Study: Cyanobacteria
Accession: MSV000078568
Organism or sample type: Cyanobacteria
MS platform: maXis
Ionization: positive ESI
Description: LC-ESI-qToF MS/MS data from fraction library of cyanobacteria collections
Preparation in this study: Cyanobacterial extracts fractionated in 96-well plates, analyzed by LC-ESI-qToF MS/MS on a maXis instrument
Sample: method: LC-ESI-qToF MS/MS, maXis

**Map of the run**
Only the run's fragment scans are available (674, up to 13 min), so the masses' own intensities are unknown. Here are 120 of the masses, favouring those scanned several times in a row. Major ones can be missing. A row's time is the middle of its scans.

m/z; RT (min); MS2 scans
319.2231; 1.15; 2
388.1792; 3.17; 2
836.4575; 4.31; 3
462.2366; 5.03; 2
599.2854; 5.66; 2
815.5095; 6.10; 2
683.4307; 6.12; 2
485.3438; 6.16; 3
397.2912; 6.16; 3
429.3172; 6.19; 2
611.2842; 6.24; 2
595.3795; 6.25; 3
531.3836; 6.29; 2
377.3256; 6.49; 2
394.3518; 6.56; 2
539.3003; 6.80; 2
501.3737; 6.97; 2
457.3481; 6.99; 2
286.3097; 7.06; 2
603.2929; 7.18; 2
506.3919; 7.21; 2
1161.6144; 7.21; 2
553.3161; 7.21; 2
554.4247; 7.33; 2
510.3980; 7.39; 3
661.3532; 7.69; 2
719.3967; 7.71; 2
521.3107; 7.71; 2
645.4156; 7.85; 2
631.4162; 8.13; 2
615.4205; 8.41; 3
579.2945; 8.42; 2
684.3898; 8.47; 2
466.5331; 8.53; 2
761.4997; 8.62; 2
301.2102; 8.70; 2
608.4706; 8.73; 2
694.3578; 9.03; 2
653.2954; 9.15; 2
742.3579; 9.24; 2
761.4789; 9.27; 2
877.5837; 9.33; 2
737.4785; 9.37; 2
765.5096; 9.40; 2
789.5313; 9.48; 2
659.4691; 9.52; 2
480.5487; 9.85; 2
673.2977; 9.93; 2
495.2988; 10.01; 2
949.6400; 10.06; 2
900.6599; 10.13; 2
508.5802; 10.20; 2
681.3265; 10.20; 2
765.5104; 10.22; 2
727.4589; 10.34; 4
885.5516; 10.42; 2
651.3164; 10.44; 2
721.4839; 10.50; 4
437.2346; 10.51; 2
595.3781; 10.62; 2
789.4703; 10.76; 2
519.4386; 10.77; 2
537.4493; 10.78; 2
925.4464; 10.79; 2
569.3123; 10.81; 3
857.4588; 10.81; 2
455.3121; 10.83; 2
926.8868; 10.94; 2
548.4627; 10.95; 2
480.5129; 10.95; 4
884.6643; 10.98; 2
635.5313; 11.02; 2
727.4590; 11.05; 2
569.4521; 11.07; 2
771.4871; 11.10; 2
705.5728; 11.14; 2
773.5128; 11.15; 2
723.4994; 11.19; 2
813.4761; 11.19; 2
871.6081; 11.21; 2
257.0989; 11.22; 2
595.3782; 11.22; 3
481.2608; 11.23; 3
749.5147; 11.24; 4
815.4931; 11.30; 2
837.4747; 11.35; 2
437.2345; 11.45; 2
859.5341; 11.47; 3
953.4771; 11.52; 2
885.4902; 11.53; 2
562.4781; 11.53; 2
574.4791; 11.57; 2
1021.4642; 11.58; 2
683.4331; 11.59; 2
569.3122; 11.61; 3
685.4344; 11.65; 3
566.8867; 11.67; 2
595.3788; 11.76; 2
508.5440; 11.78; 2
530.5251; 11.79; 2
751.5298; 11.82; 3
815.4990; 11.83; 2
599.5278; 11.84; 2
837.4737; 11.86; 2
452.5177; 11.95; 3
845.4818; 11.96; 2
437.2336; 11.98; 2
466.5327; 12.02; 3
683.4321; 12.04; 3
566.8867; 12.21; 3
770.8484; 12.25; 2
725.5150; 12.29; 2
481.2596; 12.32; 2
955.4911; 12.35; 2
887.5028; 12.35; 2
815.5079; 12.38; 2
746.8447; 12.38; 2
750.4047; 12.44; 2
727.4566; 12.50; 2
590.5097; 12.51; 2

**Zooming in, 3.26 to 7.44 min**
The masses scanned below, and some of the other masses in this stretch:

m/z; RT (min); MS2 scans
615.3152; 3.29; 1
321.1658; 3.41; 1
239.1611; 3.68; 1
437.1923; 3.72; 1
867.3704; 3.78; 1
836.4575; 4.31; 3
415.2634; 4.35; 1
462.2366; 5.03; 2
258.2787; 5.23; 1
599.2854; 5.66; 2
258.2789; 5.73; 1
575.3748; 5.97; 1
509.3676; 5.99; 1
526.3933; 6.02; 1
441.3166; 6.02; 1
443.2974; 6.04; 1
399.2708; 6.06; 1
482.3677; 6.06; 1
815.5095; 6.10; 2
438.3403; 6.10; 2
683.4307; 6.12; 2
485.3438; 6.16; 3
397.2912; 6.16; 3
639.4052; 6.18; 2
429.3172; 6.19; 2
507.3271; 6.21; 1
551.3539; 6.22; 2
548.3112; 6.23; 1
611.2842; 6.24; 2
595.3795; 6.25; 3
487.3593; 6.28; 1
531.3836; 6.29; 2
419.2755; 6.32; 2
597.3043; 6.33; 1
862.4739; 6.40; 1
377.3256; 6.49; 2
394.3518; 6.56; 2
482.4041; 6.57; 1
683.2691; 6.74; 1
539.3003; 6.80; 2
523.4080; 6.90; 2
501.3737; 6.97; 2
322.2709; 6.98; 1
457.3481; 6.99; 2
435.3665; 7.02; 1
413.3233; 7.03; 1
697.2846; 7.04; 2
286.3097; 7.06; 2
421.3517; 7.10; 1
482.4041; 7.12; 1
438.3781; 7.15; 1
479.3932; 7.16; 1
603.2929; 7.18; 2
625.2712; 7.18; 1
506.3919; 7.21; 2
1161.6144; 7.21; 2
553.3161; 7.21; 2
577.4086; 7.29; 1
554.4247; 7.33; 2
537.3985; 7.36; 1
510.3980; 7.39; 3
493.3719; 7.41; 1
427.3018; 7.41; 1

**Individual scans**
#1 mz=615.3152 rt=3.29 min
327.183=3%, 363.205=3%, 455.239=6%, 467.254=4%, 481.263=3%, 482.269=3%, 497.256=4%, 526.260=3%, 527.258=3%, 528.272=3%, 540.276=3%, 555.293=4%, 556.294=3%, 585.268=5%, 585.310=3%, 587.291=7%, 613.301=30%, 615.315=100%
Tentative composition C32H48NaO10+.

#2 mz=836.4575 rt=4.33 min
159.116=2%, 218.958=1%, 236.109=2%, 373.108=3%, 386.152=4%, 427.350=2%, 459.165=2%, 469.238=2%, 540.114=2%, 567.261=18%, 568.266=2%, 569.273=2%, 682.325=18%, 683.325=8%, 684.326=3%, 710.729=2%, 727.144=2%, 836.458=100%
Tentative composition C43H67N5NaO8S+.
Peak formulas, by exact mass: 836.458: precursor; 540.114: C22H23N5NaO8S+; 159.116: C12H15+
Ranked candidates for C43H67N5O8S [M+Na]+: 0.44 Apratoxin S7, CCC(C)C1C(=O)N2CCCC2C(=O)OC(C(C)(C)C)CC(C)CC(O)CC2=NC(CCC(=O)NC(Cc3ccc(OC)cc3)C(=O)N(C)C(C)C(=O)N1C)CS2; 0.56 not listed

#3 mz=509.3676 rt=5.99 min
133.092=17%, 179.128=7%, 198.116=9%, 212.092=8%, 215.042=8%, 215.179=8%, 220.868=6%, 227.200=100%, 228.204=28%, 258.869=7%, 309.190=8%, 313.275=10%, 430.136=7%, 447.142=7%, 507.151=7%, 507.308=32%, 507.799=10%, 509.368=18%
Ion formula C26H53O9+; adduct and structure open. Another ion of the same compound would help confirm this.
Peak formulas, by exact mass: 509.368: precursor; 313.275: C19H37O3+; 309.190: C14H29O7+; 227.200: C14H27O2+; 215.179: C16H23+; 215.042: C5H11O9+; 179.128: C8H19O4+

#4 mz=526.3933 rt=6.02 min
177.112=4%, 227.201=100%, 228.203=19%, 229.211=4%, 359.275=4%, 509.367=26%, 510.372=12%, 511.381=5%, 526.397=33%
[M+NH4]+ of C26H52O9; a weak lead is CCCCCCCCCCCC(=O)OCCOCCOCCOCCOCCOCCOCCO or something close to it. Likely class: Fatty Acyls.
Peak formulas, by exact mass: 526.397: precursor; 509.367: C26H53O9+ loss of NH3; 227.201: C14H27O2+; 177.112: C8H17O4+

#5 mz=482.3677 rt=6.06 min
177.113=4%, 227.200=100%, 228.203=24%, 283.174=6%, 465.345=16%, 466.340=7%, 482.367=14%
[M+NH4]+ of C24H48O8; probably CCCCCCCCCCCC(=O)OCCOCCOCCOCCOCCOCCO or a near isomer. Likely class: Fatty Acyls.
Peak formulas, by exact mass: 482.367: precursor; 466.340: C23H48NO8+ loss of CH4; 465.345: C24H49O8+ loss of NH3; 283.174: C12H27O7+; 227.200: C14H27O2+; 177.113: C8H17O4+

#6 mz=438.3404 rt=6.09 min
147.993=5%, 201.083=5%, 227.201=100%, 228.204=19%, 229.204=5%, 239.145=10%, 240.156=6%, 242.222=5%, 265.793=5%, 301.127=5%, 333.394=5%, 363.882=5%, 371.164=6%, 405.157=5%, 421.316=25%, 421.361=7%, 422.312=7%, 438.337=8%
[M+NH4]+ of C22H44O7; a weak lead is CCCCCCCCCCCC(=O)OCCOCCOCCOCCOCCO or something close to it. A better scan would help confirm this.
Peak formulas, by exact mass: 422.312: C21H44NO7+ loss of CH4; 421.316: C22H45O7+ loss of NH3; 227.201: C14H27O2+

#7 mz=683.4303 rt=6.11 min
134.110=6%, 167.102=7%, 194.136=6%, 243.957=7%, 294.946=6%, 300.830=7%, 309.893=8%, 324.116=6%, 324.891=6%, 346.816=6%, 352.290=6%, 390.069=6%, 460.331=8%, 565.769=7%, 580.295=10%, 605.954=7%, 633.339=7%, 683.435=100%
Tentative composition C35H64NaO11+. Another ion of the same compound would help confirm this.

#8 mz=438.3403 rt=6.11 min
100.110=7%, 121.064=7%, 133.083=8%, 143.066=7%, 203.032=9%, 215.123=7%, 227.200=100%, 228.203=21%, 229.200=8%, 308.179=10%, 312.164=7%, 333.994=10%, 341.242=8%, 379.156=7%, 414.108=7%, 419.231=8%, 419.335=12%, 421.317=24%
[M+NH4]+ of C22H44O7; a weak lead is CCCCCCCCCCCC(=O)OCCOCCOCCOCCOCCO or something close to it. A better scan would help confirm this.
Peak formulas, by exact mass: 421.317: C22H45O7+ loss of NH3; 227.200: C14H27O2+; 121.064: C8H9O+

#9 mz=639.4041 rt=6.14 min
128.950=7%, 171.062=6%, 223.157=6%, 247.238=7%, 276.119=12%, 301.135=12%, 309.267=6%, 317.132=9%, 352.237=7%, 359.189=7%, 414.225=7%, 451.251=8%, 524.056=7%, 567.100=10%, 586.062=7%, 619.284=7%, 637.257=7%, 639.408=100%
Tentative composition C33H60NaO10+. Another ion of the same compound would help confirm this.

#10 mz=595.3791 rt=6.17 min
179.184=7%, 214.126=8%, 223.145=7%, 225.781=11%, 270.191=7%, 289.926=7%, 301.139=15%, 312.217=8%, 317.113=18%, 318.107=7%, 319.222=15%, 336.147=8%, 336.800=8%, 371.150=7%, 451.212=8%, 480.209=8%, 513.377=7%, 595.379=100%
Tentative composition C31H56NaO9+. Another ion of the same compound would help confirm this.

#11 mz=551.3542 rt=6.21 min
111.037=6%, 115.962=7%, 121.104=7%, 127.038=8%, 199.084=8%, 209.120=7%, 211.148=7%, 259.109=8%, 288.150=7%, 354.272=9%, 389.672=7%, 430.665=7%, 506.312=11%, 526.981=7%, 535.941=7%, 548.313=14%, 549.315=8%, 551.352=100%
Tentative composition C29H52NaO8+. Another ion of the same compound would help confirm this.

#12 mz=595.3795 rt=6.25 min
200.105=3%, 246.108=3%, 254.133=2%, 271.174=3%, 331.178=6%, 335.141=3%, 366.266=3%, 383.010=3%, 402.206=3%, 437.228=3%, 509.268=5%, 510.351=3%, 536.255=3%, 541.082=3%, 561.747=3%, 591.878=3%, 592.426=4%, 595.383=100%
Tentative composition C31H56NaO9+. Another ion of the same compound would help confirm this.

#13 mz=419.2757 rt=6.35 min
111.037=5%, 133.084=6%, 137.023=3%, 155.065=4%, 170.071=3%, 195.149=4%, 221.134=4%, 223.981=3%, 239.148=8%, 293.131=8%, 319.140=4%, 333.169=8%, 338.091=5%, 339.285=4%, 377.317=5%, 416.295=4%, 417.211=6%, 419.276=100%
Tentative composition C23H40NaO5+. Another ion of the same compound would help confirm this.

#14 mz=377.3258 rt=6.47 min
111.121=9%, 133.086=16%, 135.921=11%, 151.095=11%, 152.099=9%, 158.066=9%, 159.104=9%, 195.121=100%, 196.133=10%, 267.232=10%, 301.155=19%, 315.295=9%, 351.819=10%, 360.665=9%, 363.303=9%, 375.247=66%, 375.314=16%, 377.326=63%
Likely formula C21H44O5 ([M+H]+, ion C21H45O5+). A better scan would help confirm this.
Peak formulas, by exact mass: 377.326: precursor; 195.121: C8H19O5+; 151.095: C6H15O4+
Ranked candidates for C21H44O5 [M+H]+: 0.27 2-[2-[2-(2-tridecoxyethoxy)ethoxy]ethoxy]ethanol, CCCCCCCCCCCCCOCCOCCOCCOCCO; 0.06 2-[2-[2-(2-tridecan-6-yloxyethoxy)ethoxy]ethoxy]ethanol, CCCCCCCC(CCCCC)OCCOCCOCCOCCO; 0.06 2-[2-[2-(2-tridecan-7-yloxyethoxy)ethoxy]ethoxy]ethanol, CCCCCCC(CCCCCC)OCCOCCOCCOCCO; 0.06 2-[2-[2-(2-tridecan-5-yloxyethoxy)ethoxy]ethoxy]ethanol, CCCCCCCCC(CCCC)OCCOCCOCCOCCO; 0.55 not listed

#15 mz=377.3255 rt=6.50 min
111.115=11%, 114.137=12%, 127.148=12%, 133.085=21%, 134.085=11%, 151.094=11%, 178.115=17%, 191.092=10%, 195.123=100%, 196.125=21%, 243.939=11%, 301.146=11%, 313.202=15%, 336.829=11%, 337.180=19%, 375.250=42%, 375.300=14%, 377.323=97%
Likely formula C21H44O5 ([M+H]+, ion C21H45O5+).

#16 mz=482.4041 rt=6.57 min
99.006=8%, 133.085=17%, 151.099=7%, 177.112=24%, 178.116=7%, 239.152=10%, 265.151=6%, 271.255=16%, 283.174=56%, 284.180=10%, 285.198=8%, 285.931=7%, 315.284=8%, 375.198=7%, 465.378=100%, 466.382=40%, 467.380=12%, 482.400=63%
Tentative composition C25H56NO7+. A better scan would help confirm this.
Peak formulas, by exact mass: 482.400: precursor; 465.378: C25H53O7+ loss of NH3; 283.174: C12H27O7+; 99.006: C4H3O3+
Ranked candidates for C25H52O7 [M+NH4]+: 0.21 CCCCCCCCCCCCCOCCOCCOCCOCCOCCOCCO; 0.10 CC(C)CCCCCCCCCCOCCOCCOCCOCCOCCOCCO; 0.69 not listed

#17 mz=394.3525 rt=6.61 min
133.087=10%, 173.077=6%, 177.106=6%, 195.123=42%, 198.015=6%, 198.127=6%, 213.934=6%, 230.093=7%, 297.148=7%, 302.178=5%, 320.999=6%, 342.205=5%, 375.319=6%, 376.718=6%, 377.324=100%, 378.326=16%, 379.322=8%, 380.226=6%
Elutes with scan 14, and together they fit one molecule, C21H44O5, as [M+H]+ there and [M+NH4]+ here. So this ion is probably C21H48NO5+.
Peak formulas, by exact mass: 377.324: C21H45O5+ loss of NH3; 195.123: C8H19O5+

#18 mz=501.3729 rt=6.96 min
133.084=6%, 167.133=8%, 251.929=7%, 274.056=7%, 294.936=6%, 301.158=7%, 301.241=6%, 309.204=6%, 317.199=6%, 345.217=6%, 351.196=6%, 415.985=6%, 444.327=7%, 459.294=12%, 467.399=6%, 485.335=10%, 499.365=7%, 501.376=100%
Tentative composition C26H54NaO7+. Another ion of the same compound would help confirm this.

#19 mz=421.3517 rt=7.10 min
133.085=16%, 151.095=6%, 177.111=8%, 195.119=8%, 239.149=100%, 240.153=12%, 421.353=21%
Likely formula C23H48O6 ([M+H]+, ion C23H49O6+). Likely class: Organooxygen compounds.
Peak formulas, by exact mass: 421.353: precursor; 239.149: C10H23O6+; 151.095: C6H15O4+
Ranked candidates for C23H48O6 [M+H]+: 0.46 2-[2-[2-[2-(2-tridecoxyethoxy)ethoxy]ethoxy]ethoxy]ethanol, CCCCCCCCCCCCCOCCOCCOCCOCCOCCO; 0.04 CC(C)CC(C)CC(C)CC(C)COCCOCCOCCOCCOCCO; 0.03 CC(C)CC(C)CCCC(C)CCOCCOCCOCCOCCOCCO; 0.47 not listed

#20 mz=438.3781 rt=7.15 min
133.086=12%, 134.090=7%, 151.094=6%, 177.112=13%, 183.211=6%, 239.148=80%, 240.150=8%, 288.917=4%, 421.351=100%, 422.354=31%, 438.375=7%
Elutes with scan 19, and together they fit one molecule, C23H48O6, as [M+H]+ there and [M+NH4]+ here. The ion is then C23H52NO6+.
Peak formulas, by exact mass: 438.375: precursor; 421.351: C23H49O6+ loss of NH3; 239.148: C10H23O6+; 183.211: C13H27+
Ranked candidates for C23H48O6 [M+NH4]+: 0.37 2-[2-[2-[2-(2-tridecoxyethoxy)ethoxy]ethoxy]ethoxy]ethanol, CCCCCCCCCCCCCOCCOCCOCCOCCOCCO; 0.03 CCCCCCCCCCC(C)COCCOCCOCCOCCOCCO (in silico); 0.60 not listed

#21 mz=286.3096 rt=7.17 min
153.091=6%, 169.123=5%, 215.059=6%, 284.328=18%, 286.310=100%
Ion formula C18H40NO+; adduct and structure open. A better scan would help confirm this.

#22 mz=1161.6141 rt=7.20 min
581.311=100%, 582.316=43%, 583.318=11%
Tentative composition C70H81N8O8+. Another ion of the same compound would help confirm this. Some main peaks are unassigned, so the spectrum may be mixed.

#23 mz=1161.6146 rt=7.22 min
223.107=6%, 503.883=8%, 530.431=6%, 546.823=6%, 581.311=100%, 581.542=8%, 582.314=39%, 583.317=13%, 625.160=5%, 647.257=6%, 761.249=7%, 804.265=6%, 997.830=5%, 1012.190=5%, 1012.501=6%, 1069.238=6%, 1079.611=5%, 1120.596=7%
Tentative composition C70H81N8O8+. Another ion of the same compound would help confirm this. Some main peaks are unassigned, so the spectrum may be mixed.

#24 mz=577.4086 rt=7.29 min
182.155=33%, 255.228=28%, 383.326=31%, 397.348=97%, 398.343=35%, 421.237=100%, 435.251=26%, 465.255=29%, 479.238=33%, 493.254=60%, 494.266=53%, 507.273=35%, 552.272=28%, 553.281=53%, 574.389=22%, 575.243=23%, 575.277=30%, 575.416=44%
Tentative composition C34H57O7+. Some main peaks are unassigned, so the spectrum may be mixed.

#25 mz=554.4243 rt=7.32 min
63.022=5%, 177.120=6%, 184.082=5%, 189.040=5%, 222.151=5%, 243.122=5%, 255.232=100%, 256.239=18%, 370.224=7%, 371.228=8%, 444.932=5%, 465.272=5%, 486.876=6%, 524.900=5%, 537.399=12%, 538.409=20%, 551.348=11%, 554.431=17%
[M+NH4]+ of C28H56O9; a weak lead is CCCCCCCCCCCCCC(=O)OCCOCCOCCOCCOCCOCCOCCO or something close to it. A better scan would help confirm this.
Peak formulas, by exact mass: 554.431: precursor; 537.399: C28H57O9+ loss of NH3; 371.228: C16H35O9+; 255.232: C16H31O2+; 243.122: C12H19O5+; 222.151: C13H20NO2+; 189.040: C7H9O6+; 184.082: C5H14NO6+; 63.022: C5H3+

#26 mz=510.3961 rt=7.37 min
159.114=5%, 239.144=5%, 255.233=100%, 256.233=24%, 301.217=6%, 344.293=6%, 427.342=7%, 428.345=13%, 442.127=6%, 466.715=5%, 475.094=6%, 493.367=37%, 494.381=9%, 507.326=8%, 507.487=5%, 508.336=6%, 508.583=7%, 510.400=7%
Likely formula C26H52O8 ([M+NH4]+, ion C26H56NO8+). A better scan would help confirm this.
Peak formulas, by exact mass: 510.400: precursor; 427.342: C25H47O5+; 255.233: C16H31O2+; 239.144: C17H19O+
Ranked candidates for C26H52O8 [M+NH4]+: 0.47 CCCCCCCCCCCCCC(=O)OCCOCCOCCOCCOCCOCCO; 0.53 not listed

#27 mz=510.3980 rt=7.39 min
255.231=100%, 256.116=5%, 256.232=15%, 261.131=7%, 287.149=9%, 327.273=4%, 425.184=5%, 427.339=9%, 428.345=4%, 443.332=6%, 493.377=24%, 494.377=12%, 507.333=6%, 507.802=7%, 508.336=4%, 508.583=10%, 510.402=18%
[M+NH4]+ of C26H52O8; a weak lead is CCCCCCCCCCCCCC(=O)OCCOCCOCCOCCOCCOCCO or something close to it. Likely class: Fatty Acyls. A better scan would help confirm this.
Peak formulas, by exact mass: 510.402: precursor; 493.377: C26H53O8+ loss of NH3; 443.332: C25H47O6+; 427.339: C25H47O5+; 261.131: C12H21O6+; 255.231: C16H31O2+

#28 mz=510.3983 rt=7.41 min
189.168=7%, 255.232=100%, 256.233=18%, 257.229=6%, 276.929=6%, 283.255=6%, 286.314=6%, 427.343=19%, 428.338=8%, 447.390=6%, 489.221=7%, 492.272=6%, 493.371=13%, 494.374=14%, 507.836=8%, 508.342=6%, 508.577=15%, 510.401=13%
Likely formula C26H52O8 ([M+NH4]+, ion C26H56NO8+). A better scan would help confirm this.
Peak formulas, by exact mass: 510.401: precursor; 493.371: C26H53O8+ loss of NH3; 428.338: C24H46NO5+; 427.343: C25H47O5+; 257.229: C19H29+; 255.232: C16H31O2+
Ranked candidates for C26H52O8 [M+NH4]+: 0.47 CCCCCCCCCCCCCC(=O)OCCOCCOCCOCCOCCOCCO; 0.53 not listed

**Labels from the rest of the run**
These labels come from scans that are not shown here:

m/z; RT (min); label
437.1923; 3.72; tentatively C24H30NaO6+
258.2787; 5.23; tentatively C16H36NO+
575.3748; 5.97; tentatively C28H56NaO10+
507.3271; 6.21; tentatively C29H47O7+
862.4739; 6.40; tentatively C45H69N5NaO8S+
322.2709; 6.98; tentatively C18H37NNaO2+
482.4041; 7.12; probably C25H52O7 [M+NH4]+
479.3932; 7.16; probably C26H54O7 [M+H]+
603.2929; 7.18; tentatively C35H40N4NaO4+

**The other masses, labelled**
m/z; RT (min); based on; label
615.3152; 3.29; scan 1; tentatively C32H48NaO10+
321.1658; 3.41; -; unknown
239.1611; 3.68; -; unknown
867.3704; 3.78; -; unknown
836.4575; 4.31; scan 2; tentatively C43H67N5NaO8S+
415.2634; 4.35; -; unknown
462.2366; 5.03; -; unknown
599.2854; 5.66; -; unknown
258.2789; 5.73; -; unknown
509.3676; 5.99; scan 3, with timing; probably [M+H]+ of the molecule that gives 526.3933 (tentatively CCCCCCCCCCCC(=O)OCCOCCOCCOCCOCCOCCOCCO or an isomer), usually a lab contaminant
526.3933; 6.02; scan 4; tentatively CCCCCCCCCCCC(=O)OCCOCCOCCOCCOCCOCCOCCO or an isomer, C26H52O9 [M+NH4]+, usually a lab contaminant
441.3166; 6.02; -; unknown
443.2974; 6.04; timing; probably [M+Na]+ of the molecule that gives 438.3403 (tentatively CCCCCCCCCCCC(=O)OCCOCCOCCOCCOCCO or an isomer), usually a lab contaminant
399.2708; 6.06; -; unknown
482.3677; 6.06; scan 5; likely CCCCCCCCCCCC(=O)OCCOCCOCCOCCOCCOCCO or an isomer, C24H48O8 [M+NH4]+, usually a lab contaminant
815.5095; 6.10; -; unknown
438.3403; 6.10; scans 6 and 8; tentatively CCCCCCCCCCCC(=O)OCCOCCOCCOCCOCCO or an isomer, C22H44O7 [M+NH4]+, usually a lab contaminant
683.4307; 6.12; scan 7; tentatively C35H64NaO11+
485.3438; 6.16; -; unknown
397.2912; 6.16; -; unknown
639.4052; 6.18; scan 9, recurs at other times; tentatively C33H60NaO10+ (perhaps background, or a peak's tail)
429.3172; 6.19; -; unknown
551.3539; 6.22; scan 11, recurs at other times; tentatively C29H52NaO8+ (perhaps background, or a peak's tail)
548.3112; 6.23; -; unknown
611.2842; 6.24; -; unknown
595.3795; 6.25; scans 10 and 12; tentatively C31H56NaO9+
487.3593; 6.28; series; likely a PEG-type polymer or detergent, in a series 44.026 Da apart in neutral mass
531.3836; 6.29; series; likely a PEG-type polymer or detergent, in a series 44.026 Da apart in neutral mass
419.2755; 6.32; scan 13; tentatively C23H40NaO5+
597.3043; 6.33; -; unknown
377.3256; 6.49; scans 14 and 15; probably C21H44O5 [M+H]+
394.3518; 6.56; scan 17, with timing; probably [M+NH4]+ of the molecule that gives 377.3256 (C21H44O5)
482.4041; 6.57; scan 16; tentatively C25H56NO7+
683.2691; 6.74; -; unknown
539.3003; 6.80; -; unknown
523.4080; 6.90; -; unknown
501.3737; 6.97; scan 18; tentatively C26H54NaO7+
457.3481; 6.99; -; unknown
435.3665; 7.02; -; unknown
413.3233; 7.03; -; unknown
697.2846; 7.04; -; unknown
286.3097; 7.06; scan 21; probably C18H40NO+
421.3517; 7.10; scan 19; probably C23H48O6 [M+H]+
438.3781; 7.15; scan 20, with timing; probably [M+NH4]+ of the molecule that gives 421.3517 (C23H48O6)
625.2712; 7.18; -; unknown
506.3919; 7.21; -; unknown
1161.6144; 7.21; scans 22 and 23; tentatively C70H81N8O8+ (the spectrum may be mixed)
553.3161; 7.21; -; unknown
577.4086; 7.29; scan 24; tentatively C34H57O7+ (the spectrum may be mixed)
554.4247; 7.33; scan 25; tentatively CCCCCCCCCCCCCC(=O)OCCOCCOCCOCCOCCOCCOCCO or an isomer, C28H56O9 [M+NH4]+, usually a lab contaminant
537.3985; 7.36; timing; probably [M+H]+ of the molecule that gives 554.4247 (tentatively CCCCCCCCCCCCCC(=O)OCCOCCOCCOCCOCCOCCOCCO or an isomer), usually a lab contaminant
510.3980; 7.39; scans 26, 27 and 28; tentatively CCCCCCCCCCCCCC(=O)OCCOCCOCCOCCOCCOCCO or an isomer, C26H52O8 [M+NH4]+, usually a lab contaminant
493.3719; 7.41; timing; probably [M+H]+ of the molecule that gives 510.3980 (tentatively CCCCCCCCCCCCCC(=O)OCCOCCOCCOCCOCCOCCO or an isomer), usually a lab contaminant
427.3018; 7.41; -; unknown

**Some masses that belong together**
- At 6.02 min, 2 masses probably come from one molecule, tentatively CCCCCCCCCCCC(=O)OCCOCCOCCOCCOCCOCCOCCO or an isomer (C26H52O9), usually a lab contaminant: 526.3933 [M+NH4]+ and 509.3676 [M+H]+.
- At 6.10 min, 2 masses probably come from one molecule, tentatively CCCCCCCCCCCC(=O)OCCOCCOCCOCCOCCO or an isomer (C22H44O7), usually a lab contaminant: 438.3403 [M+NH4]+ and 443.2974 [M+Na]+.
- At 6.49 min, 2 masses probably come from one molecule, C21H44O5: 377.3256 [M+H]+ and 394.3518 [M+NH4]+.
- At 7.10 min, 2 masses probably come from one molecule, C23H48O6: 421.3517 [M+H]+ and 438.3781 [M+NH4]+.
- At 7.33 min, 2 masses probably come from one molecule, tentatively CCCCCCCCCCCCCC(=O)OCCOCCOCCOCCOCCOCCOCCO or an isomer (C28H56O9), usually a lab contaminant: 554.4247 [M+NH4]+ and 537.3985 [M+H]+.
- At 7.39 min, 2 masses probably come from one molecule, tentatively CCCCCCCCCCCCCC(=O)OCCOCCOCCOCCOCCOCCO or an isomer (C26H52O8), usually a lab contaminant: 510.3980 [M+NH4]+ and 493.3719 [M+H]+.